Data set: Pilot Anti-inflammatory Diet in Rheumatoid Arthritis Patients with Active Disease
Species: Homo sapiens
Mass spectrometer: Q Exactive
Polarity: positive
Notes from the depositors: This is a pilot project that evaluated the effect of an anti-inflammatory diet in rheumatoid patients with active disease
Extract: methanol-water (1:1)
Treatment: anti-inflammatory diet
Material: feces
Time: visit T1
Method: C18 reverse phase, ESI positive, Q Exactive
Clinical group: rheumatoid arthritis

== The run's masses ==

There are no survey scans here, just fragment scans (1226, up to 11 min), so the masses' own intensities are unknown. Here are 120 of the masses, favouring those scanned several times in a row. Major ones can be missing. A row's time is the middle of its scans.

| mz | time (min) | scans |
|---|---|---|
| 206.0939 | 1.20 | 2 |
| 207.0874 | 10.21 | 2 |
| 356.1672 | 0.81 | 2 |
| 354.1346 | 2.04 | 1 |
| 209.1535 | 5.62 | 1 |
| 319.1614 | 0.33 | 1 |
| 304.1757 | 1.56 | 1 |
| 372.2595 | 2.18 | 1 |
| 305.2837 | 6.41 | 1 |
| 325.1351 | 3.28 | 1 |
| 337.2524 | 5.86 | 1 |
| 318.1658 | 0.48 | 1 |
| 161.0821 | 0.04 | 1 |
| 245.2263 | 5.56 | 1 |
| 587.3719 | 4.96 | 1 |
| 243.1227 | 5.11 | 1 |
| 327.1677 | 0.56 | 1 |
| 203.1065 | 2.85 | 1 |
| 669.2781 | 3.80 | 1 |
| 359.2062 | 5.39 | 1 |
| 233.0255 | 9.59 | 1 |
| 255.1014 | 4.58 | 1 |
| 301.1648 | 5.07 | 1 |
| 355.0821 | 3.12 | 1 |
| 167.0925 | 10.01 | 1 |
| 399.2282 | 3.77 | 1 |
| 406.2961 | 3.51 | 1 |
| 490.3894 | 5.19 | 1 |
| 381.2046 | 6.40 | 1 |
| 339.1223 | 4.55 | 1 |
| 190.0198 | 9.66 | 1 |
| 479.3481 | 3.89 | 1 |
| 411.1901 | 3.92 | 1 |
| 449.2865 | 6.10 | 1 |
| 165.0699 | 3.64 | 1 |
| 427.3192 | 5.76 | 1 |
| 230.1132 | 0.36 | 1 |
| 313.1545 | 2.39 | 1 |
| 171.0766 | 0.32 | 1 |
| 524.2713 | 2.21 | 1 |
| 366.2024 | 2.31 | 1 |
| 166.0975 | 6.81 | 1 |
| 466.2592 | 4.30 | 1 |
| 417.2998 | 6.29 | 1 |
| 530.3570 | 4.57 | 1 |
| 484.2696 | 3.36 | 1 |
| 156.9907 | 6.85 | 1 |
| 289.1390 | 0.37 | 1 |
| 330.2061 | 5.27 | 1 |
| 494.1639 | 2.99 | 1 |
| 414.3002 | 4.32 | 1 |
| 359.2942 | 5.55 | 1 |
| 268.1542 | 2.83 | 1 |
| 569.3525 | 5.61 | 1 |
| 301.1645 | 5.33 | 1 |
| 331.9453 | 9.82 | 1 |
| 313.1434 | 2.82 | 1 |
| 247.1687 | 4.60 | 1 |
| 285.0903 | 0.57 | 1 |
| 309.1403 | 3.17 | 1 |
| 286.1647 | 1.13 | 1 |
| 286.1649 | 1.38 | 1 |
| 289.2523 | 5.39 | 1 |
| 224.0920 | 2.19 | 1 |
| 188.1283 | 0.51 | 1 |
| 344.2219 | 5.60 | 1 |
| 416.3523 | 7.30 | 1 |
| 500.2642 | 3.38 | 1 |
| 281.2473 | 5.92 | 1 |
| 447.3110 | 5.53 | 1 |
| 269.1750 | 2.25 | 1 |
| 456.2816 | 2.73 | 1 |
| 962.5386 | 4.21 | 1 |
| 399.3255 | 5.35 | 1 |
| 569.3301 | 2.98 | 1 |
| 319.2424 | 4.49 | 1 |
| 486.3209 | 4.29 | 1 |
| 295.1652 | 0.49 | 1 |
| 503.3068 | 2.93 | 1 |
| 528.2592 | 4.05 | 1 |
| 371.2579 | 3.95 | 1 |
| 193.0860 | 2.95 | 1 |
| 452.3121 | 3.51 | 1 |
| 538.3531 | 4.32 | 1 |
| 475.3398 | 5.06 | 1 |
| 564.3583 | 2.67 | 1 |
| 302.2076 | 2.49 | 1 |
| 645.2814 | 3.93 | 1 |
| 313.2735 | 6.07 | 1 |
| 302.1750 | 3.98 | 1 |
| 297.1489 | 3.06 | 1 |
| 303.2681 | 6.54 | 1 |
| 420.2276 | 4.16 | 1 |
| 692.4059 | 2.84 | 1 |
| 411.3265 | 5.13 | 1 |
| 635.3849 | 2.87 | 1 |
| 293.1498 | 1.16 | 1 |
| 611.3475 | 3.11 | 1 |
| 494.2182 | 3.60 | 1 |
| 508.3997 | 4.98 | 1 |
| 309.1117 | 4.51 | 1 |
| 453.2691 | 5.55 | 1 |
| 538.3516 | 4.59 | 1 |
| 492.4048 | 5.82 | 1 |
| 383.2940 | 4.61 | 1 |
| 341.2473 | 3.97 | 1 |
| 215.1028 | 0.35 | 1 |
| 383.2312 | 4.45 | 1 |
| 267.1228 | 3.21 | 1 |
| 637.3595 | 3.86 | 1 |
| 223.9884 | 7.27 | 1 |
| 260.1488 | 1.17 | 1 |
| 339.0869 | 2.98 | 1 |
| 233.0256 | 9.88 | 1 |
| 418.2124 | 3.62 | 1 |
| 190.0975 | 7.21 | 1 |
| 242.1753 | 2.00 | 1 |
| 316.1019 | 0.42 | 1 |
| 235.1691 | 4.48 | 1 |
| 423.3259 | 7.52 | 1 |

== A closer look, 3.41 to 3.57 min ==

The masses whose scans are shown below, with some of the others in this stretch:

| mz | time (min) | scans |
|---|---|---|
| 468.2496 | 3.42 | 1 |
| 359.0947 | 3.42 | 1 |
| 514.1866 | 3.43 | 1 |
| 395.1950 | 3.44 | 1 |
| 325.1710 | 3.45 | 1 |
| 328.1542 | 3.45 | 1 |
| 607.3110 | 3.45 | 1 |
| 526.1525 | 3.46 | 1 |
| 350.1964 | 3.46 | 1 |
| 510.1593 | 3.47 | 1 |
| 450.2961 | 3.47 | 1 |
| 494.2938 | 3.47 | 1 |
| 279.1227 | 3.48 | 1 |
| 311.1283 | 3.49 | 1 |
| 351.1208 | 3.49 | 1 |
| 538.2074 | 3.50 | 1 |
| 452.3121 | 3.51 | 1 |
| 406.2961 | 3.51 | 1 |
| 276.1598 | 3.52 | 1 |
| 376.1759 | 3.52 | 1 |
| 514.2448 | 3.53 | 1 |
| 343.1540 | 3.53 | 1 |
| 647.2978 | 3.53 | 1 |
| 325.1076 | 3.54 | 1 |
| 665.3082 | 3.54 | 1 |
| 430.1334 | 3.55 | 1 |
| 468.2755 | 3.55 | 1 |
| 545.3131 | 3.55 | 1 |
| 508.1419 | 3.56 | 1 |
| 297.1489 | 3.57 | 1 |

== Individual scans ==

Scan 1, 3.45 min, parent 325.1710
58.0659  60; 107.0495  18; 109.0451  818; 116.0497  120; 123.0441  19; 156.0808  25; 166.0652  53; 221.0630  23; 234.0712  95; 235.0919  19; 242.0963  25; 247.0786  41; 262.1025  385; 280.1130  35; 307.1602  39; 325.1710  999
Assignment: C20H21FN2O, seen as [M+H]+. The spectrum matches Citalopram, CN(C)CCCC1(c2ccc(F)cc2)OCc2cc(C#N)ccc21 (MSI level 2).
Assigned peaks: m/z 325.1710 C20H22FN2O+ (precursor); m/z 307.1602 C20H20FN2+ (H2O lost); m/z 280.1130 C18H15FNO+ (C2H7N lost); m/z 262.1025 C18H13FN+; m/z 235.0919 C17H12F+ (C3H10N2O lost); m/z 166.0652 C12H8N+ (C8H14FNO lost); m/z 156.0808 C11H10N+ (C9H12FNO lost); m/z 116.0497 C8H6N+; m/z 109.0451 C7H6F+ fluorobenzyl; m/z 58.0659 C3H8N+ dimethyliminium

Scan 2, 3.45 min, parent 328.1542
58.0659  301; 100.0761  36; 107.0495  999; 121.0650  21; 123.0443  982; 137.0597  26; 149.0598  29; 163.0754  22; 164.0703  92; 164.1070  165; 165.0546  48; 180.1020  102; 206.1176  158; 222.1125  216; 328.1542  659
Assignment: C19H22NO4+; most likely C19H21NO4 as [M+H]+. No structure assigned. (p = 0.71).
Assigned peaks: m/z 328.1542 C19H22NO4+ (precursor); m/z 222.1125 C12H16NO3+ (C7H6O lost); m/z 206.1176 C12H16NO2+ (C7H6O2 lost); m/z 180.1020 C10H14NO2+ (C9H8O2 lost); m/z 165.0546 C9H9O3+ (C10H13NO lost); m/z 164.1070 C10H14NO+ (C9H8O3 lost); m/z 164.0703 C9H10NO2+ (C10H12O2 lost); m/z 123.0443 C7H7O2+; m/z 107.0495 C7H7O+; m/z 58.0659 C3H8N+

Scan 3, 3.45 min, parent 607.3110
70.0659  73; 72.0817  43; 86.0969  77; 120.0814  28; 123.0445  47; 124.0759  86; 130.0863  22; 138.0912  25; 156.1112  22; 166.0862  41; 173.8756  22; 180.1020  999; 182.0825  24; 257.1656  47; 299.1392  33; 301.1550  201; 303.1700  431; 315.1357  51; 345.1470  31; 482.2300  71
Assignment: Ion formula probably C33H43N4O7+. (p = 0.72).
Assigned peaks: m/z 482.2300 C26H32N3O6+ (C7H11NO lost); m/z 303.1700 C17H23N2O3+; m/z 301.1550 C17H21N2O3+; m/z 257.1656 C16H21N2O+; m/z 180.1020 C10H14NO2+; m/z 166.0862 C9H12NO2+; m/z 124.0759 C7H10NO+; m/z 123.0445 C7H7O2+; m/z 86.0969 C5H12N+; m/z 72.0817 C4H10N+; m/z 70.0659 C4H8N+

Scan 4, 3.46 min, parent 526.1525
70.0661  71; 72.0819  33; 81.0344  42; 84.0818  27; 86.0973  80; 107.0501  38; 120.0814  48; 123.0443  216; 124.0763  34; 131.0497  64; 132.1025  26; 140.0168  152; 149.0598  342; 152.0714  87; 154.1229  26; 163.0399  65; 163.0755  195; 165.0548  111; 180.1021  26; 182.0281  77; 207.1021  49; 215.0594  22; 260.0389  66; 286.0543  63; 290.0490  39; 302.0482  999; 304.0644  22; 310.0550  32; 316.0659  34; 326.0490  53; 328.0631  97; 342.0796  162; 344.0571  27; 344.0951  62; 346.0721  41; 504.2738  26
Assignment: Tentative formulas, best first: C21H29NNaO13+ 0.41. By mass alone: 152.0714 C8H10NO2+, 123.0443 C7H7O2+.

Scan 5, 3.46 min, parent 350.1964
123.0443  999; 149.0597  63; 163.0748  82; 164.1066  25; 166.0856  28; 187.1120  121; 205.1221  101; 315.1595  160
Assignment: [M+NH4]+ of C19H24O5; best candidate, uncertain: Rubranol, Oc1ccc(CCCCC(O)CCc2ccc(O)c(O)c2)cc1O. (p = 0.63).
Assigned peaks: m/z 315.1595 C19H23O4+ (H2O + NH3 lost); m/z 205.1221 C13H17O2+ (C6H11NO3 lost); m/z 187.1120 C13H15O+ (C6H13NO4 lost); m/z 163.0748 C10H11O2+ (C9H17NO3 lost); m/z 149.0597 C9H9O2+; m/z 123.0443 C7H7O2+
Structure candidates for C19H24O5 [M+NH4]+, most likely first: Rubranol, Oc1ccc(CCCCC(O)CCc2ccc(O)c(O)c2)cc1O: 63%; something else: 37%

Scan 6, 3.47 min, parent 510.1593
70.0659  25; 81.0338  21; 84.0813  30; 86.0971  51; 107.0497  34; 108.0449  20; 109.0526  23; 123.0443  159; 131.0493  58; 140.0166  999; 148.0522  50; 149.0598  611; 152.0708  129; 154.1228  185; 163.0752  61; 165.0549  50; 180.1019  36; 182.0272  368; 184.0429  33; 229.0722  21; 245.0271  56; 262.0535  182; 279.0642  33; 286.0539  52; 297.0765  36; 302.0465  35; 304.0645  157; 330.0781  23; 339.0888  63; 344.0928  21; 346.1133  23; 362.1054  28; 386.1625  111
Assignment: By mass alone: 154.1228 C9H16NO+, 152.0708 C8H10NO2+, 123.0443 C7H7O2+, 86.0971 C5H12N+.

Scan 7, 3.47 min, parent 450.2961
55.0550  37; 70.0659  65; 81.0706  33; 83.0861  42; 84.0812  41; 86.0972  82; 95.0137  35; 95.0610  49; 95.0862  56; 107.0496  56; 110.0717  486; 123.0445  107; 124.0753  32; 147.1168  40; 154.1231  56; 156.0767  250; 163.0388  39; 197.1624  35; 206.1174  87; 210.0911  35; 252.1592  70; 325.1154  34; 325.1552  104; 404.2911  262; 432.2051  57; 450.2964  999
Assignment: C24H40N3O5+; most likely C24H39N3O5 as [M+H]+. No structure assigned. (p = 0.76).
Assigned peaks: m/z 450.2964 C24H40N3O5+ (precursor); m/z 404.2911 C23H38N3O3+ (CH2O2 lost); m/z 252.1592 C14H22NO3+ (C10H18N2O2 lost); m/z 210.0911 C14H12NO+; m/z 206.1174 C12H16NO2+; m/z 163.0388 C9H7O3+; m/z 156.0767 C6H10N3O2+; m/z 154.1231 C9H16NO+; m/z 147.1168 C11H15+; m/z 124.0753 C7H10NO+; m/z 123.0445 C7H7O2+; m/z 110.0717 C5H8N3+; m/z 107.0496 C7H7O+; m/z 95.0862 C7H11+; m/z 95.0610 C5H7N2+; m/z 95.0137 C5H3O2+; m/z 86.0972 C5H12N+; m/z 84.0812 C5H10N+; m/z 83.0861 C6H11+; m/z 81.0706 C6H9+; m/z 70.0659 C4H8N+; m/z 55.0550 C4H7+

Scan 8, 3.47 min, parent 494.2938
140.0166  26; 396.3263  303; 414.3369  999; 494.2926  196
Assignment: Ion formula probably C27H44NO5S+. (p = 0.88).
Assigned peaks: m/z 494.2926 C27H44NO5S+ (precursor); m/z 414.3369 C27H44NO2+ (SO3 lost); m/z 396.3263 C27H42NO+ (H2O4S lost)

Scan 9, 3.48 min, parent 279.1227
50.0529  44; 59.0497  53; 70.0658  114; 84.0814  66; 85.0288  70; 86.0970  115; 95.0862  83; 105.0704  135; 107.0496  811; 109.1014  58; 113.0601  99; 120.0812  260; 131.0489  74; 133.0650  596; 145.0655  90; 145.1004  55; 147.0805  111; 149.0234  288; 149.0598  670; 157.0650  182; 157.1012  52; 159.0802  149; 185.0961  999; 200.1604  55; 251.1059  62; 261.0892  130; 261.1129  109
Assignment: C15H19O5+ fits the precursor's mass; [M+H]+ of C15H18O5. Structure not assigned.
Assigned peaks: m/z 261.1129 C15H17O4+ (H2O lost); m/z 185.0961 C13H13O+ (C2H6O4 lost); m/z 159.0802 C11H11O+ (C4H8O4 lost); m/z 157.1012 C12H13+ (C3H6O5 lost); m/z 157.0650 C11H9O+ (C4H10O4 lost); m/z 149.0598 C9H9O2+ (C6H10O3 lost); m/z 149.0234 C8H5O3+ (C7H14O2 lost); m/z 147.0805 C10H11O+ (C5H8O4 lost); m/z 145.0655 C10H9O+ (C5H10O4 lost); m/z 133.0650 C9H9O+ (C6H10O4 lost); m/z 131.0489 C9H7O+ (C6H12O4 lost); m/z 113.0601 C6H9O2+ (C9H10O3 lost); m/z 109.1014 C8H13+ (C7H6O5 lost); m/z 107.0496 C7H7O+ (C8H12O4 lost); m/z 105.0704 C8H9+ (C7H10O5 lost); m/z 95.0862 C7H11+ (C8H8O5 lost); m/z 85.0288 C4H5O2+ (C11H14O3 lost); m/z 59.0497 C3H7O+

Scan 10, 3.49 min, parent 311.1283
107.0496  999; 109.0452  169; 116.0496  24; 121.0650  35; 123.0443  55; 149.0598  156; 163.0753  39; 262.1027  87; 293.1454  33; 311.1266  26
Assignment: C19H19O4+; most likely C19H18O4 as [M+H]+. No structure assigned. This scan alone may not settle the call. (p = 0.72).
Assigned peaks: m/z 311.1266 C19H19O4+ (precursor); m/z 149.0598 C9H9O2+ (C10H10O2 lost); m/z 123.0443 C7H7O2+ (C12H12O2 lost); m/z 107.0496 C7H7O+

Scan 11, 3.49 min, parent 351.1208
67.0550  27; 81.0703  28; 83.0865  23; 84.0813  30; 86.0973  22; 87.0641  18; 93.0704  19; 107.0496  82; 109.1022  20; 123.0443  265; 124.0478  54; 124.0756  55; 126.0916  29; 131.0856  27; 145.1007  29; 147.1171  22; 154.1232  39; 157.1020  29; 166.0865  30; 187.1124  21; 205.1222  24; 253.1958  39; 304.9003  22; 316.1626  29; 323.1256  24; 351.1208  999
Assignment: By mass alone: 157.1020 C12H13+, 154.1232 C9H16NO+, 147.1171 C11H15+, 131.0856 C10H11+, 126.0916 C7H12NO+, 124.0756 C7H10NO+, 123.0443 C7H7O2+, 107.0496 C7H7O+, 93.0704 C7H9+, 84.0813 C5H10N+, 81.0703 C6H9+.

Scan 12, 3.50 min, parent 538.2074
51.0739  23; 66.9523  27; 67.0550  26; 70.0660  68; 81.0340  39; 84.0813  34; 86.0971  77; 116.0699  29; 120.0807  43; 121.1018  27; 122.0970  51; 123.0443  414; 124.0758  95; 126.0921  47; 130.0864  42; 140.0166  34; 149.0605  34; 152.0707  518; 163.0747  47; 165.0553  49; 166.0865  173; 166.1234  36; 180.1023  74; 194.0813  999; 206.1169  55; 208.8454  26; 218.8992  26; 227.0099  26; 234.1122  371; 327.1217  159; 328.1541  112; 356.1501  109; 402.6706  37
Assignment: By mass alone: 152.0707 C8H10NO2+, 124.0758 C7H10NO+, 123.0443 C7H7O2+, 122.0970 C8H12N+.

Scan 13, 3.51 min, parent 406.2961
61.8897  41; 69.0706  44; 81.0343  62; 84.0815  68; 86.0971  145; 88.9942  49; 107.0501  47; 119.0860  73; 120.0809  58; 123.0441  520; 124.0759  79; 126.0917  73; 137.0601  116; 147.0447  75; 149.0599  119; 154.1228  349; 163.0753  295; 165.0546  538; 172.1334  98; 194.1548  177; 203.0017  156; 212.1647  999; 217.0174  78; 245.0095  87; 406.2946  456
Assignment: Tentative formulas, best first: C24H40NO4+ 0.36. By mass alone: 172.1334 C9H18NO2+, 154.1228 C9H16NO+, 137.0601 C8H9O2+, 126.0917 C7H12NO+, 124.0759 C7H10NO+, 123.0441 C7H7O2+, 120.0809 C8H10N+, 119.0860 C9H11+, 86.0971 C5H12N+.

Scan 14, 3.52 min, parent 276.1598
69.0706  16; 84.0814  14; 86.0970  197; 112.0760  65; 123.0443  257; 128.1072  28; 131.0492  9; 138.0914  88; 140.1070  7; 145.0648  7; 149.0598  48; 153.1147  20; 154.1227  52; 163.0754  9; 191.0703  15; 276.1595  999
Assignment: Level 3: related to the [M+H]+ ion of Piperanine, O=C(C=CCCc1ccc2c(c1)OCO2)N1CCCCC1, with -C (-12.0000 Da). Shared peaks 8, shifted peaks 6. Ion C16H22NO3+, neutral C16H21NO3. The formula is firmer than the structure.
Assigned peaks: m/z 276.1595 C16H22NO3+ (precursor); m/z 191.0703 C11H11O3+ (C5H11N lost); m/z 163.0754 C10H11O2+ (C6H11NO lost); m/z 154.1227 C9H16NO+ (C7H6O2 lost); m/z 149.0598 C9H9O2+ (C7H13NO lost); m/z 145.0648 C10H9O+ (C6H13NO2 lost); m/z 140.1070 C8H14NO+ (C8H8O2 lost); m/z 138.0914 C8H12NO+ (C8H10O2 lost); m/z 131.0492 C9H7O+ (C7H15NO2 lost); m/z 128.1072 C7H14NO+ (C9H8O2 lost); m/z 123.0443 C7H7O2+ (C9H15NO lost); m/z 112.0760 C6H10NO+ (C10H12O2 lost); m/z 86.0970 C5H12N+ (C11H10O3 lost); m/z 84.0814 C5H10N+ (C11H12O3 lost); m/z 69.0706 C5H9+

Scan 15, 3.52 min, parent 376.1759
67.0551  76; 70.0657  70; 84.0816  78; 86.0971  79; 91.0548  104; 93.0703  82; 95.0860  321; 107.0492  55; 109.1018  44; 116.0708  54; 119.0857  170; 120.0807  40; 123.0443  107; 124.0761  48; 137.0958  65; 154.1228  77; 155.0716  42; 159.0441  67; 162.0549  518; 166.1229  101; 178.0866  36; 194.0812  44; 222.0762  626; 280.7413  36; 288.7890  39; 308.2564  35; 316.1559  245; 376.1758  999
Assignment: Ion formula probably C20H26NO6+. (p = 0.66).
Assigned peaks: m/z 376.1758 C20H26NO6+ (precursor); m/z 316.1559 C18H22NO4+ (C2H4O2 lost); m/z 222.0762 C11H12NO4+ (C9H14O2 lost); m/z 194.0812 C10H12NO3+ (C10H14O3 lost); m/z 178.0866 C10H12NO2+ (C10H14O4 lost); m/z 166.1229 C10H16NO+; m/z 162.0549 C9H8NO2+; m/z 159.0441 C10H7O2+; m/z 154.1228 C9H16NO+; m/z 137.0958 C9H13O+; m/z 124.0761 C7H10NO+; m/z 123.0443 C7H7O2+; m/z 120.0807 C8H10N+; m/z 119.0857 C9H11+; m/z 116.0708 C5H10NO2+; m/z 109.1018 C8H13+; m/z 107.0492 C7H7O+; m/z 95.0860 C7H11+; m/z 93.0703 C7H9+; m/z 91.0548 C7H7+; m/z 86.0971 C5H12N+; m/z 84.0816 C5H10N+; m/z 70.0657 C4H8N+; m/z 67.0551 C5H7+

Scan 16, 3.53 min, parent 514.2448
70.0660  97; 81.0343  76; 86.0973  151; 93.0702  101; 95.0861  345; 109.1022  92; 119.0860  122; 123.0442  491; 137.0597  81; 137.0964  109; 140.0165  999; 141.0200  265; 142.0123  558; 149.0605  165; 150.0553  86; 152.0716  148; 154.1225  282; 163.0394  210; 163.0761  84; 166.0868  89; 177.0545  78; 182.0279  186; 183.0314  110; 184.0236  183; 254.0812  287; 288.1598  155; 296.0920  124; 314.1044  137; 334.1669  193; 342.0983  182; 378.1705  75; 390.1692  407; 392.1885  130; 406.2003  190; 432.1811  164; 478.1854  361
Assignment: By mass alone: 166.0868 C9H12NO2+, 154.1225 C9H16NO+, 137.0964 C9H13O+, 123.0442 C7H7O2+, 119.0860 C9H11+, 95.0861 C7H11+, 93.0702 C7H9+.

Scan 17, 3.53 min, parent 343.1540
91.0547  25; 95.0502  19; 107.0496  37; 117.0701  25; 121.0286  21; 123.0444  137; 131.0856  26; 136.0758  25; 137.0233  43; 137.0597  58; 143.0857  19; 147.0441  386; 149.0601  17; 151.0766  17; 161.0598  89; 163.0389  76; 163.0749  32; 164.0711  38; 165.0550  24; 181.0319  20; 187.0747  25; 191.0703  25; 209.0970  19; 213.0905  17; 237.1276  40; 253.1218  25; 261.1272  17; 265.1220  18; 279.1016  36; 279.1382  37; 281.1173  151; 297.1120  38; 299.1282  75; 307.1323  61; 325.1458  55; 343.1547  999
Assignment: Composition C20H23O5+; not identified further. (p = 1.00).
Assigned peaks: m/z 343.1547 C20H23O5+ (precursor); m/z 307.1323 C20H19O3+ (2 H2O lost); m/z 299.1282 C18H19O4+ (C2H4O lost); m/z 297.1120 C18H17O4+ (C2H6O lost); m/z 281.1173 C18H17O3+ (C2H6O2 lost); m/z 279.1382 C19H19O2+ (CH2O2 + H2O lost); m/z 279.1016 C18H15O3+; m/z 265.1220 C18H17O2+ (C2H6O3 lost); m/z 261.1272 C19H17O+; m/z 253.1218 C17H17O2+ (C3H6O3 lost); m/z 237.1276 C17H17O+ (C3H6O4 lost); m/z 213.0905 C14H13O2+ (C6H10O3 lost); m/z 209.0970 C15H13O+ (C5H10O4 lost); m/z 191.0703 C11H11O3+ (C9H12O2 lost); m/z 187.0747 C12H11O2+ (C8H12O3 lost); m/z 165.0550 C9H9O3+ (C11H14O2 lost); m/z 163.0749 C10H11O2+ (C10H12O3 lost); m/z 163.0389 C9H7O3+ (C11H16O2 lost); m/z 161.0598 C10H9O2+ (C10H14O3 lost); m/z 149.0601 C9H9O2+ (C11H14O3 lost); m/z 147.0441 C9H7O2+ (C11H16O3 lost); m/z 143.0857 C11H11+; m/z 137.0597 C8H9O2+; m/z 137.0233 C7H5O3+; m/z 131.0856 C10H11+; m/z 123.0444 C7H7O2+; m/z 121.0286 C7H5O2+; m/z 117.0701 C9H9+; m/z 107.0496 C7H7O+; m/z 95.0502 C6H7O+; m/z 91.0547 C7H7+

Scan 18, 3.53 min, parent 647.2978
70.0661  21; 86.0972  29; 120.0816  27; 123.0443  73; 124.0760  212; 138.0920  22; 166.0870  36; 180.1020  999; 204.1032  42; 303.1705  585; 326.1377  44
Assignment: By mass alone: 124.0760 C7H10NO+, 123.0443 C7H7O2+.

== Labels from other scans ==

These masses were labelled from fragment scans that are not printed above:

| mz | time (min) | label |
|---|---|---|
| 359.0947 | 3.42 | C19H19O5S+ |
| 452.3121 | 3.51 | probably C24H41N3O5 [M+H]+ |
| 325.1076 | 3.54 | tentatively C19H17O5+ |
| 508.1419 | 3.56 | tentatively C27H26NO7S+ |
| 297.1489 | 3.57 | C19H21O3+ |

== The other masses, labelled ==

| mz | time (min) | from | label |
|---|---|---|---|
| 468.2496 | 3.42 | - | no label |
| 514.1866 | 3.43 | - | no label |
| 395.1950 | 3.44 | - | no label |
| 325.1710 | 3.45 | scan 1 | putatively Citalopram, C20H21FN2O [M+H]+ |
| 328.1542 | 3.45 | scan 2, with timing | probably [M+NH4]+ of the molecule that gives 311.1283 (C19H18O4) |
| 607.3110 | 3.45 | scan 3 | tentatively C33H43N4O7+ |
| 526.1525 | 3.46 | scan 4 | no label |
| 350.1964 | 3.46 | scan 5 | tentatively Rubranol, C19H24O5 [M+NH4]+ |
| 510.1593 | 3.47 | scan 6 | no label |
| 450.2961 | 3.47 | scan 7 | probably C24H39N3O5 [M+H]+ |
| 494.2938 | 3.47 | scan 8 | tentatively C27H44NO5S+ |
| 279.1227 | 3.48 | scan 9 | probably C15H18O5 [M+H]+ |
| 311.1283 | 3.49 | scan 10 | probably C19H18O4 [M+H]+ |
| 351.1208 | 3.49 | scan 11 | no label |
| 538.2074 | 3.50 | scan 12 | no label |
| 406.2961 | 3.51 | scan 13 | no label |
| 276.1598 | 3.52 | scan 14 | probably C16H21NO3 [M+H]+ |
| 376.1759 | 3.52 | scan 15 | tentatively C20H26NO6+ |
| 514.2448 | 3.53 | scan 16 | no label |
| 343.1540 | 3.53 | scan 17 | C20H23O5+ |
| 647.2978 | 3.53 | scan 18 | no label |
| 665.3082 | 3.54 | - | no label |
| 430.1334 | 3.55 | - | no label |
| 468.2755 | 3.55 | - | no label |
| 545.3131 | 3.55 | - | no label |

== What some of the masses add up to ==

- At 3.49 min, 2 masses probably come from one molecule, C19H18O4: 311.1283 [M+H]+ and 328.1542 [M+NH4]+.